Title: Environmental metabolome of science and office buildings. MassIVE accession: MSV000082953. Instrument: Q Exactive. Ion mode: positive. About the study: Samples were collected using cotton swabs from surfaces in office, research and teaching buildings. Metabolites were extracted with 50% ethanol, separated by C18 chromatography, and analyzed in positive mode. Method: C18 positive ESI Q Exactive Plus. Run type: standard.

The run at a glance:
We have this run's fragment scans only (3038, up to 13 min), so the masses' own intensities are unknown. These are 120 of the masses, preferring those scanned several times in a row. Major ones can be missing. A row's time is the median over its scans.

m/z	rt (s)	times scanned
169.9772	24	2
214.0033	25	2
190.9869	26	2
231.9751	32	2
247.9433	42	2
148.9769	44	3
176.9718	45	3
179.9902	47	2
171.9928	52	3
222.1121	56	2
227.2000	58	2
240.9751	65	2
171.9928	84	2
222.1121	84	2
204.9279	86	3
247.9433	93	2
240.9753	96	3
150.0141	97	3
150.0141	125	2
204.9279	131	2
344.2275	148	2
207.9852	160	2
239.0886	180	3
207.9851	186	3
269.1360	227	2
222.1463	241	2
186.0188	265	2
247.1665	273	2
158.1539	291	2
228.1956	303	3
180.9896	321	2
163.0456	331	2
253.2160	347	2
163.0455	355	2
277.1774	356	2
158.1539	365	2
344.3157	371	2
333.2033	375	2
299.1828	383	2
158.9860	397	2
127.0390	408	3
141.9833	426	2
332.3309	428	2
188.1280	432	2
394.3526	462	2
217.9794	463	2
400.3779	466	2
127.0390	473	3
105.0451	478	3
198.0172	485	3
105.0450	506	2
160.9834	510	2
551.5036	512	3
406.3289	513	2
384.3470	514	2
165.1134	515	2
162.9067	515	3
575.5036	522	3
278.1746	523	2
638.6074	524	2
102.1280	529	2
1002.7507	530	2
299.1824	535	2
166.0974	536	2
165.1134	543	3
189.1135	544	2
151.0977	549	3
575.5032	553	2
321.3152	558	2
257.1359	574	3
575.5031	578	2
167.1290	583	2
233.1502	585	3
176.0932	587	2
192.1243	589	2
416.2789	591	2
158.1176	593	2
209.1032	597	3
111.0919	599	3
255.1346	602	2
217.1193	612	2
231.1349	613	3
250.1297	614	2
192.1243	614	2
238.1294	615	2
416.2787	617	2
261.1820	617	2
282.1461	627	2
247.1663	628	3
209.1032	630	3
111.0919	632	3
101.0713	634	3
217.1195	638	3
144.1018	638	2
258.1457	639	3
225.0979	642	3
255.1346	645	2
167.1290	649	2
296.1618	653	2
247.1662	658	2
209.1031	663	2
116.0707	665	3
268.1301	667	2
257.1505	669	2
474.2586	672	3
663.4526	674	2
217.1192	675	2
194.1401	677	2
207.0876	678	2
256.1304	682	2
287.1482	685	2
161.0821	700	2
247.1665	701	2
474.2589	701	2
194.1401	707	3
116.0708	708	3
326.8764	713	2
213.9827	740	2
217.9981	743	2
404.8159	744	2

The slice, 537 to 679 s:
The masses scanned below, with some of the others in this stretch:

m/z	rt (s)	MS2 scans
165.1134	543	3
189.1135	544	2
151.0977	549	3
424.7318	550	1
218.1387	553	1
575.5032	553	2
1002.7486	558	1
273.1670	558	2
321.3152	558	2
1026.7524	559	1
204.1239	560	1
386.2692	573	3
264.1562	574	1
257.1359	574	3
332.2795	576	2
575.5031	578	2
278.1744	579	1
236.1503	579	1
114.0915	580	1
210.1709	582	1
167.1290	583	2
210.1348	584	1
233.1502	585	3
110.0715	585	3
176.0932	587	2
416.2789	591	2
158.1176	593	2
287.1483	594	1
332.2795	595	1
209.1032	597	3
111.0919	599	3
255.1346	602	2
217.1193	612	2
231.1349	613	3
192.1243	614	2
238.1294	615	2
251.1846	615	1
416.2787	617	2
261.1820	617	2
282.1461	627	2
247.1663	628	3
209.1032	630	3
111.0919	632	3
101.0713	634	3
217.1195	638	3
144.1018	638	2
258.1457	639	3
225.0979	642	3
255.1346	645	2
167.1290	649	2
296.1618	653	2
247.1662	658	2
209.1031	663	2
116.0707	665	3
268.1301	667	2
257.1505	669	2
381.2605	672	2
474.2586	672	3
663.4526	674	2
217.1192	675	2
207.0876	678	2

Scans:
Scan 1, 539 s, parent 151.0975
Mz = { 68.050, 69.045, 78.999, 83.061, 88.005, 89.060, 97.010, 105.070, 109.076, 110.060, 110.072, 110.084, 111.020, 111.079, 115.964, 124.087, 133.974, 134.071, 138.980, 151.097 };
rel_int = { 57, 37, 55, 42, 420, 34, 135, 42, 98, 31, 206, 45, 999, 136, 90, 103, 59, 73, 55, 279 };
Tentative composition C7H11N4+. Much of the strong signal is not assigned to this ion.

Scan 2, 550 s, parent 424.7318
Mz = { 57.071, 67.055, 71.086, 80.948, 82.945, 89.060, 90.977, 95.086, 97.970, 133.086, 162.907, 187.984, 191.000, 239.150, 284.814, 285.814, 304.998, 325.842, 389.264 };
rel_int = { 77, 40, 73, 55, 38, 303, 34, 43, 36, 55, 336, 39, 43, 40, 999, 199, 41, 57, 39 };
Reads as inorganic or metal-containing ion. Confidence 0.80.

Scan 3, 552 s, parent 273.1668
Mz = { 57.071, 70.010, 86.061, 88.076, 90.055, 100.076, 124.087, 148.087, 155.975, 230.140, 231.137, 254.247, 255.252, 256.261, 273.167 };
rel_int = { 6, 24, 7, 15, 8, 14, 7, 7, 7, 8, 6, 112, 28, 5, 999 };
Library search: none. Formula: undetermined. Fragments with one fitting formula: 148.087 C8H10N3+, 124.087 C6H10N3+, 57.071 C4H9+.

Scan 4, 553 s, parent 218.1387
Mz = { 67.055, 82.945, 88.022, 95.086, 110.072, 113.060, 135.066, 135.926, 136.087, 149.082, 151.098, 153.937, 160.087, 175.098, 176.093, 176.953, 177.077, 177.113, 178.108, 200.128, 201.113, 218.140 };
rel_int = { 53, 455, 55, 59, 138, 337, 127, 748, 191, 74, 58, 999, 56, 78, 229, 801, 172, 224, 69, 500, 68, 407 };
Tentative composition C10H20NO4+.

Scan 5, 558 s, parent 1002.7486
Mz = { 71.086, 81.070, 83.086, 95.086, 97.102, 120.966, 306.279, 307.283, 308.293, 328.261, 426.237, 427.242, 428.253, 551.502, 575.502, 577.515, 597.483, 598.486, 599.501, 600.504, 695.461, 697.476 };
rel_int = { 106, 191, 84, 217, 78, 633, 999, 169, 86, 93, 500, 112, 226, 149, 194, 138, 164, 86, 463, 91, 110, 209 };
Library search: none. Formula: undetermined. Fragments with one fitting formula: 97.102 C7H13+, 95.086 C7H11+, 83.086 C6H11+, 81.070 C6H9+, 71.086 C5H11+.

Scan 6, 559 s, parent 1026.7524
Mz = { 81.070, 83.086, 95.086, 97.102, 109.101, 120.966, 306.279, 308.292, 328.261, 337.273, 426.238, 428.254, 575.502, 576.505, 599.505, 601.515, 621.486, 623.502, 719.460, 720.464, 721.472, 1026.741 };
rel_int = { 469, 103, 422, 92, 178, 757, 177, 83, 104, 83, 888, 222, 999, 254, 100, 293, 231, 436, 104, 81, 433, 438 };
Tentative composition C59H106NNaO9P+. Confidence 0.63.
Ranked candidates for C59H106NO9P [M+Na]+: CCCCCC=CCC=CCCCCCCCC(=O)NCCOP(=O)(O)OCC(COC(=O)CCCCCCCC=CCCCCCCCC)OC(=O)CCCCCCCC=CCC=CCCCCC: 0.10 | other: 0.90
Peaks: 1026.741 C59H106NNaO9P+ (precursor) | 721.472 C40H68NO8P+• | 599.505 C39H67O4+ | 428.254 C20H40NNaO5P+ | 426.238 C20H38NNaO5P+ | 337.273 C19H38NaO3+ | 328.261 C20H35NNaO+ | 308.292 C18H39NNaO+ | 306.279 C20H36NO+ | 109.101 C8H13+ | 97.102 C7H13+ | 95.086 C7H11+ | 83.086 C6H11+ | 81.070 C6H9+

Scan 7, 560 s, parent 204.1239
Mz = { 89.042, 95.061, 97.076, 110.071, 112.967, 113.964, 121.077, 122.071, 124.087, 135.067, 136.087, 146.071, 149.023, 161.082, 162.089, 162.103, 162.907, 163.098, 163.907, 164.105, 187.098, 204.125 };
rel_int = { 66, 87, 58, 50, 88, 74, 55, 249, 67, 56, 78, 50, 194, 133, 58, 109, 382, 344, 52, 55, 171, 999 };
Tentative composition C10H14N5+. Confidence 0.63.
Peaks: 204.125 C10H14N5+ (precursor) | 187.098 C10H11N4+ | 164.105 C8H12N4+• | 163.098 C8H11N4+ | 162.103 C9H12N3+ | 161.082 C8H9N4+ | 146.071 C8H8N3+ | 136.087 C7H10N3+ | 135.067 C6H7N4+ | 124.087 C6H10N3+ | 122.071 C6H8N3+ | 121.077 C7H9N2+ | 110.071 C5H8N3+ | 97.076 C5H9N2+ | 95.061 C5H7N2+

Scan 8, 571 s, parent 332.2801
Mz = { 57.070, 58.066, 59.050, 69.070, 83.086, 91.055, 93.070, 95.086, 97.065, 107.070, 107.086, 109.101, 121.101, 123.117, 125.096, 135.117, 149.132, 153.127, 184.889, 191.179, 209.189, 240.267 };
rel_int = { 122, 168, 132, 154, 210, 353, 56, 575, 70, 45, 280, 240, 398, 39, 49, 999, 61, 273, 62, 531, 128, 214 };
Ion C18H38NO4+, likely [M+NH4]+ of C18H34O4; structure open. Confidence 0.87.
Ranked candidates for C18H34O4 [M+NH4]+: CC(C)CC(C)(C#CC(C)(CC(C)C)OCCO)OCCO: 0.18 | other: 0.82
Peaks: 153.127 C10H17O+ | 149.132 C11H17+ | 135.117 C10H15+ | 125.096 C8H13O+ | 121.101 C9H13+ | 109.101 C8H13+ | 107.086 C8H11+ | 107.070 C4H11O3+ | 97.065 C6H9O+ | 95.086 C7H11+ | 93.070 C7H9+ | 91.055 C7H7+ | 83.086 C6H11+ | 69.070 C5H9+ | 59.050 C3H7O+ | 57.070 C4H9+

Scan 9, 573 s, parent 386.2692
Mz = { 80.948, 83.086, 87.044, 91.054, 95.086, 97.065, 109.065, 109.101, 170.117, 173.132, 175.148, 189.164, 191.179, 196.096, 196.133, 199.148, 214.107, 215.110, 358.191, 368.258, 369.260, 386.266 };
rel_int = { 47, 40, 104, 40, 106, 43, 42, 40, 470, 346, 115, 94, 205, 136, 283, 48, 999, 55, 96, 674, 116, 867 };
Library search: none. Formula: undetermined. Fragments with one fitting formula: 173.132 C13H17+, 95.086 C7H11+, 87.044 C4H7O2+.

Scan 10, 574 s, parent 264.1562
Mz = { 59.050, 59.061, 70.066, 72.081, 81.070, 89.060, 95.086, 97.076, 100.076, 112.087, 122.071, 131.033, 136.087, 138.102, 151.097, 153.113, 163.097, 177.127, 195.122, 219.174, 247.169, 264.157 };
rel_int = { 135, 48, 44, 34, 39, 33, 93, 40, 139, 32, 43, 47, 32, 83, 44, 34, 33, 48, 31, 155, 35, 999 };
Reads as siloxane background ion. A better scan would help confirm this. Confidence 0.93.

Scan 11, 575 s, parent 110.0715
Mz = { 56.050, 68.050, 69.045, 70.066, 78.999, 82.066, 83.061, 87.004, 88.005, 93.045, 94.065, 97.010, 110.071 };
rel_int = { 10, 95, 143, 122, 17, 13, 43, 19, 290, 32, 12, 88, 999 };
The ion is C5H8N3+. Confidence 1.00.
Peaks: 110.071 C5H8N3+ (precursor) | 93.045 C5H5N2+ | 83.061 C4H7N2+ | 70.066 C4H8N+ | 69.045 C3H5N2+ | 68.050 C4H6N+

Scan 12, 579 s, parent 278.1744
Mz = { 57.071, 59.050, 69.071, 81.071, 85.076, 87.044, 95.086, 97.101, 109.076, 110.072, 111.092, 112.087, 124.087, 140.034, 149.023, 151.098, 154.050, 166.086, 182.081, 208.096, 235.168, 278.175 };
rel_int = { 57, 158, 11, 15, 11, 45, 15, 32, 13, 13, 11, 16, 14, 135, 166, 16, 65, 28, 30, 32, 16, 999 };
Ion C16H24NO3+, likely [M+H]+ of C16H23NO3; structure open. Confidence 0.90.
Ranked candidates for C16H23NO3 [M+H]+: Hypocrellutin A, CC1CC(C)C2c3c(ccn(O)c3=O)OC(C)(C1)C2C: 0.06 | CC1CC(C)C2c3c(ccn(O)c3=O)OC(C)C2(C)C1: 0.06 | Cordypyridone B, C=CC1(C)CC(C)CC(C)C1c1c(O)ccn(O)c1=O: 0.04 | other: 0.84
Peaks: 278.175 C16H24NO3+ (precursor) | 208.096 C11H14NO3+ | 182.081 C9H12NO3+ | 166.086 C9H12NO2+ | 154.050 C7H8NO3+ | 149.023 C8H5O3+ | 140.034 C6H6NO3+ | 97.101 C7H13+ | 95.086 C7H11+ | 87.044 C4H7O2+ | 81.071 C6H9+ | 69.071 C5H9+ | 59.050 C3H7O+ | 57.071 C4H9+

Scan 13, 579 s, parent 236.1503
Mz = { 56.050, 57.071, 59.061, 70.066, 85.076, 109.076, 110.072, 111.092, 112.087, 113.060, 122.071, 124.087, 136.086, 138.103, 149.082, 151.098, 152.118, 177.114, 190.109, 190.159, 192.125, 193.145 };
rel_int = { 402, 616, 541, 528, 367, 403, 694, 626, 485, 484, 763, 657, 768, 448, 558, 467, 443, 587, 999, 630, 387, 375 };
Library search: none. Formula: undetermined. Precursor loses HNCO to 193.145, C2H6O to 190.109. Fragments with one fitting formula: 152.118 C8H14N3+, 151.098 C7H11N4+, 138.103 C7H12N3+, 124.087 C6H10N3+, 122.071 C6H8N3+, 112.087 C5H10N3+, 111.092 C6H11N2+, 110.072 C5H8N3+, 109.076 C6H9N2+, 85.076 C4H9N2+, 70.066 C4H8N+, 59.061 C2H7N2+. Often a marker: 110.072 (histidine immonium), 70.066 (proline immonium); isomers are possible.

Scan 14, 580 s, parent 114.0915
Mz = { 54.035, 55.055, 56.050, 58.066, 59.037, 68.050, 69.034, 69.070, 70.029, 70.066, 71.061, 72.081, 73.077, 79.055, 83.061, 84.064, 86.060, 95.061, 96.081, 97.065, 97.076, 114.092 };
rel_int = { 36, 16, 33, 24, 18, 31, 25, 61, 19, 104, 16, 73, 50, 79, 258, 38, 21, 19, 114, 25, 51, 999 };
Ion C6H12NO+, likely [M+H]+ of C6H11NO; structure open. Confidence 0.79.
Ranked candidates for C6H11NO [M+H]+: Caprolactam, OC1=NCCCCC1: 0.41 | 3-iminohexan-2-one, CCCC(=N)C(C)=O: 0.04 | other: 0.55
Peaks: 114.092 C6H12NO+ (precursor) | 97.065 C6H9O+ | 96.081 C6H10N+ | 86.060 C4H8NO+ | 79.055 C6H7+ | 72.081 C4H10N+ | 70.066 C4H8N+ | 70.029 C3H4NO+ | 69.070 C5H9+ | 69.034 C4H5O+ | 68.050 C4H6N+ | 58.066 C3H8N+ | 56.050 C3H6N+ | 55.055 C4H7+ | 54.035 C3H4N+

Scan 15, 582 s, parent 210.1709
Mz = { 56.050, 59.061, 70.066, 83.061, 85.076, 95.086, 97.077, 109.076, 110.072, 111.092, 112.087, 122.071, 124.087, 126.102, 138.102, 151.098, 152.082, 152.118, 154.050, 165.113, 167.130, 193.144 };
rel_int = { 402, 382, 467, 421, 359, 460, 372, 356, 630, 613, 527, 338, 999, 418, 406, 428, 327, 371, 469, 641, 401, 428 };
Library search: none. Ranked ion formulas (unconfirmed): C10H20N5+, score 0.90. If right, neutral C10H19N5, [M+H]+. Assuming C10H20N5+: assigned ions: 167.130 C8H15N4+, 165.113 C8H13N4+, 152.118 C8H14N3+, 151.098 C7H11N4+, 138.102 C7H12N3+, 126.102 C6H12N3+, 124.087 C6H10N3+, 122.071 C6H8N3+, 112.087 C5H10N3+, 111.092 C6H11N2+, 110.072 C5H8N3+, 109.076 C6H9N2+, 97.077 C5H9N2+, 95.086 C7H11+, 85.076 C4H9N2+, 83.061 C4H7N2+, 70.066 C4H8N+, 59.061 C2H7N2+, 56.050 C3H6N+. Precursor loses C2H7N to 165.113, C3H9N to 151.098.

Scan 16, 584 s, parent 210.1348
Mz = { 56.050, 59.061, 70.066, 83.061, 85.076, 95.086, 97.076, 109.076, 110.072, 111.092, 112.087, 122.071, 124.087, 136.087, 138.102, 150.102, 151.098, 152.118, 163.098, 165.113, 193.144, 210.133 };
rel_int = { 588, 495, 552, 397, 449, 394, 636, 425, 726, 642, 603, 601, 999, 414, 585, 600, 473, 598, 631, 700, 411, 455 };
Tentative composition C9H16N5O+. This ion alone may not settle the call. Confidence 0.86.
Peaks: 210.133 C9H16N5O+ (precursor) | 165.113 C8H13N4+ | 163.098 C8H11N4+ | 152.118 C8H14N3+ | 151.098 C7H11N4+ | 150.102 C8H12N3+ | 138.102 C7H12N3+ | 136.087 C7H10N3+ | 124.087 C6H10N3+ | 122.071 C6H8N3+ | 112.087 C5H10N3+ | 111.092 C6H11N2+ | 110.072 C5H8N3+ | 109.076 C6H9N2+ | 97.076 C5H9N2+ | 85.076 C4H9N2+ | 83.061 C4H7N2+ | 70.066 C4H8N+ | 59.061 C2H7N2+ | 56.050 C3H6N+

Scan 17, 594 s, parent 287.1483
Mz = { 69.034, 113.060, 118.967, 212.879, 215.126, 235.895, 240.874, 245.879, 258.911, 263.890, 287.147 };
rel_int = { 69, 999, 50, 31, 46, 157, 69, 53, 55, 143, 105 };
Tentatively C=C(C)C(=O)OCCOCCOCCOC(=O)C(=C)C (C14H22O6, [M+H]+). A better scan would help confirm this. Confidence 0.53.
Ranked candidates for C14H22O6 [M+H]+: C=C(C)C(=O)OCCOCCOCCOC(=O)C(=C)C: 0.53 | other: 0.47
Peaks: 287.147 C14H23O6+ (precursor) | 113.060 C6H9O2+ | 69.034 C4H5O+

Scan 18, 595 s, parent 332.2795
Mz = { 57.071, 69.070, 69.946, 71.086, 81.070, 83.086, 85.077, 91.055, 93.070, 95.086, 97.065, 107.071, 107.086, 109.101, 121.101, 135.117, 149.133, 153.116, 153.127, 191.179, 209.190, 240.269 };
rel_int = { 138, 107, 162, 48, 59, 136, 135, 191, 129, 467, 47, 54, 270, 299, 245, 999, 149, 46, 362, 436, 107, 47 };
Ion C18H38NO4+, likely [M+NH4]+ of C18H34O4; structure open. Confidence 0.87.
Ranked candidates for C18H34O4 [M+NH4]+: CC(C)CC(C)(C#CC(C)(CC(C)C)OCCO)OCCO: 0.18 | other: 0.82
Peaks: 240.269 C16H34N+ | 153.127 C10H17O+ | 149.133 C11H17+ | 135.117 C10H15+ | 121.101 C9H13+ | 109.101 C8H13+ | 107.086 C8H11+ | 107.071 C4H11O3+ | 97.065 C6H9O+ | 95.086 C7H11+ | 93.070 C7H9+ | 91.055 C7H7+ | 83.086 C6H11+ | 81.070 C6H9+ | 71.086 C5H11+ | 69.070 C5H9+ | 57.071 C4H9+

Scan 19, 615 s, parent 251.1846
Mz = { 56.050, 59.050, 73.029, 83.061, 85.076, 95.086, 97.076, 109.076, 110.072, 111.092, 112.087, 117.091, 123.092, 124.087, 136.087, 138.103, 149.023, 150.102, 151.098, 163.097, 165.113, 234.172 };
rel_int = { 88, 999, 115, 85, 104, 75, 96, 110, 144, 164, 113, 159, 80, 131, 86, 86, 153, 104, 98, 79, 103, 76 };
Tentatively Tetrapropylene glycol, CC(O)COC(C)COC(C)COC(C)CO or a related isomer (C12H26O5, [M+H]+). Confidence 0.50.
Ranked candidates for C12H26O5 [M+H]+: Tetrapropylene glycol, CC(O)COC(C)COC(C)COC(C)CO: 0.27 | CC(O)COCC(C)OC(C)COCC(C)O: 0.03 | other: 0.70
Peaks: 165.113 C7H17O4+ | 163.097 C7H15O4+ | 151.098 C6H15O4+ | 117.091 C6H13O2+ | 95.086 C7H11+ | 73.029 C3H5O2+ | 59.050 C3H7O+

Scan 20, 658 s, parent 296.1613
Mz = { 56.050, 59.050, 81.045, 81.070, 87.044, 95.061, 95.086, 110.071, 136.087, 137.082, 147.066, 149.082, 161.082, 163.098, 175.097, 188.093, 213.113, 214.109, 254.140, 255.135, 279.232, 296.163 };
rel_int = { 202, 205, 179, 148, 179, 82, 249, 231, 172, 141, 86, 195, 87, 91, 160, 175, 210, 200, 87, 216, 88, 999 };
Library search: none. Formula: undetermined. Fragments with one fitting formula: 161.082 C8H9N4+, 147.066 C7H7N4+, 137.082 C6H9N4+, 136.087 C7H10N3+, 110.071 C5H8N3+, 95.086 C7H11+, 95.061 C5H7N2+, 87.044 C4H7O2+, 81.070 C6H9+, 81.045 C4H5N2+, 59.050 C3H7O+. Often a marker: 110.071 (histidine immonium); isomers are possible.

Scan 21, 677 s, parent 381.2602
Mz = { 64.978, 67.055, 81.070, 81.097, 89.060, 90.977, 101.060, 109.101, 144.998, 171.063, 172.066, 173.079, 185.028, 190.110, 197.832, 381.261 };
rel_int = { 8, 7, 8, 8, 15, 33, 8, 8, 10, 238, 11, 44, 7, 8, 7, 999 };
Tentative composition C20H38NaO5+. Confidence 0.67.
Peaks: 381.261 C20H38NaO5+ (precursor) | 173.079 C6H14NaO4+ | 171.063 C6H12NaO4+

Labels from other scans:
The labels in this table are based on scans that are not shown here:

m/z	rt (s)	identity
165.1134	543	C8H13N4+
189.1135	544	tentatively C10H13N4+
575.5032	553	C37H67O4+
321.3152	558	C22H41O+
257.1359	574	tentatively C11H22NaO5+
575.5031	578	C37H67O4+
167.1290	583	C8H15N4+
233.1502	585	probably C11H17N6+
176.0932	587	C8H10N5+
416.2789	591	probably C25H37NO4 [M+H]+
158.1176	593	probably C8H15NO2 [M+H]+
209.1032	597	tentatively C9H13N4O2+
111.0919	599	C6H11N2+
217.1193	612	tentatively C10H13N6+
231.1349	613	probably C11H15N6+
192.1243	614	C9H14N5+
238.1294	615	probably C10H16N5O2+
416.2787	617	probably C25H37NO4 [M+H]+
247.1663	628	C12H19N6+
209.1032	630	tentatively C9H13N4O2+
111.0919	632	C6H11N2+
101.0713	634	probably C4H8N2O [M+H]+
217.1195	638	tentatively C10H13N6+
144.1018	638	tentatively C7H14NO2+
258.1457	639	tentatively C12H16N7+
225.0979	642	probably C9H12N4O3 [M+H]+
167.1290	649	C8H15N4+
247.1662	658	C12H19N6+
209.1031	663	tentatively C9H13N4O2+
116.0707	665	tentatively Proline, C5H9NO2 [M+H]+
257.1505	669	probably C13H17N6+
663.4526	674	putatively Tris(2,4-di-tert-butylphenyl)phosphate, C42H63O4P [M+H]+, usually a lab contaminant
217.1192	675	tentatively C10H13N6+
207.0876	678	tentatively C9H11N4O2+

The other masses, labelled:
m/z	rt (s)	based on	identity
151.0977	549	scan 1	tentatively C7H11N4+ (the spectrum may be mixed)
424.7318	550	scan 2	probably an inorganic or metal-containing ion
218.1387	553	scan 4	tentatively C10H20NO4+
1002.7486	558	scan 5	unknown
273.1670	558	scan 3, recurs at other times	unknown (perhaps background, or a peak's tail)
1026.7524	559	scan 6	tentatively C59H106NNaO9P+
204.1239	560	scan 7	tentatively C10H14N5+
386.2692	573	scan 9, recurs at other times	unknown (perhaps background, or a peak's tail)
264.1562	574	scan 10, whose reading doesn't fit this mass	unknown
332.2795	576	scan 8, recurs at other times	probably C18H34O4 [M+NH4]+ (perhaps background, or a peak's tail)
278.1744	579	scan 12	probably C16H23NO3 [M+H]+
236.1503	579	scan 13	unknown
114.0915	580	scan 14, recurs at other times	probably C6H11NO [M+H]+ (perhaps background, or a peak's tail)
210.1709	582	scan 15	unknown
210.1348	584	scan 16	tentatively C9H16N5O+
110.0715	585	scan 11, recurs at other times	C5H8N3+ (perhaps background, or a peak's tail)
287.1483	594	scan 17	tentatively C=C(C)C(=O)OCCOCCOCCOC(=O)C(=C)C, C14H22O6 [M+H]+, usually a lab contaminant
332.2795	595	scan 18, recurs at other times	probably C18H34O4 [M+NH4]+ (perhaps background, or a peak's tail)
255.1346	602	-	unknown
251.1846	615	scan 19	tentatively Tetrapropylene glycol or an isomer, C12H26O5 [M+H]+, usually a lab contaminant
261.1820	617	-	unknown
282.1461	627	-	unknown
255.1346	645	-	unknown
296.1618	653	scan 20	unknown
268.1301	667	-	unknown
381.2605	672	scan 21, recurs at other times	tentatively C20H38NaO5+ (perhaps background, or a peak's tail)
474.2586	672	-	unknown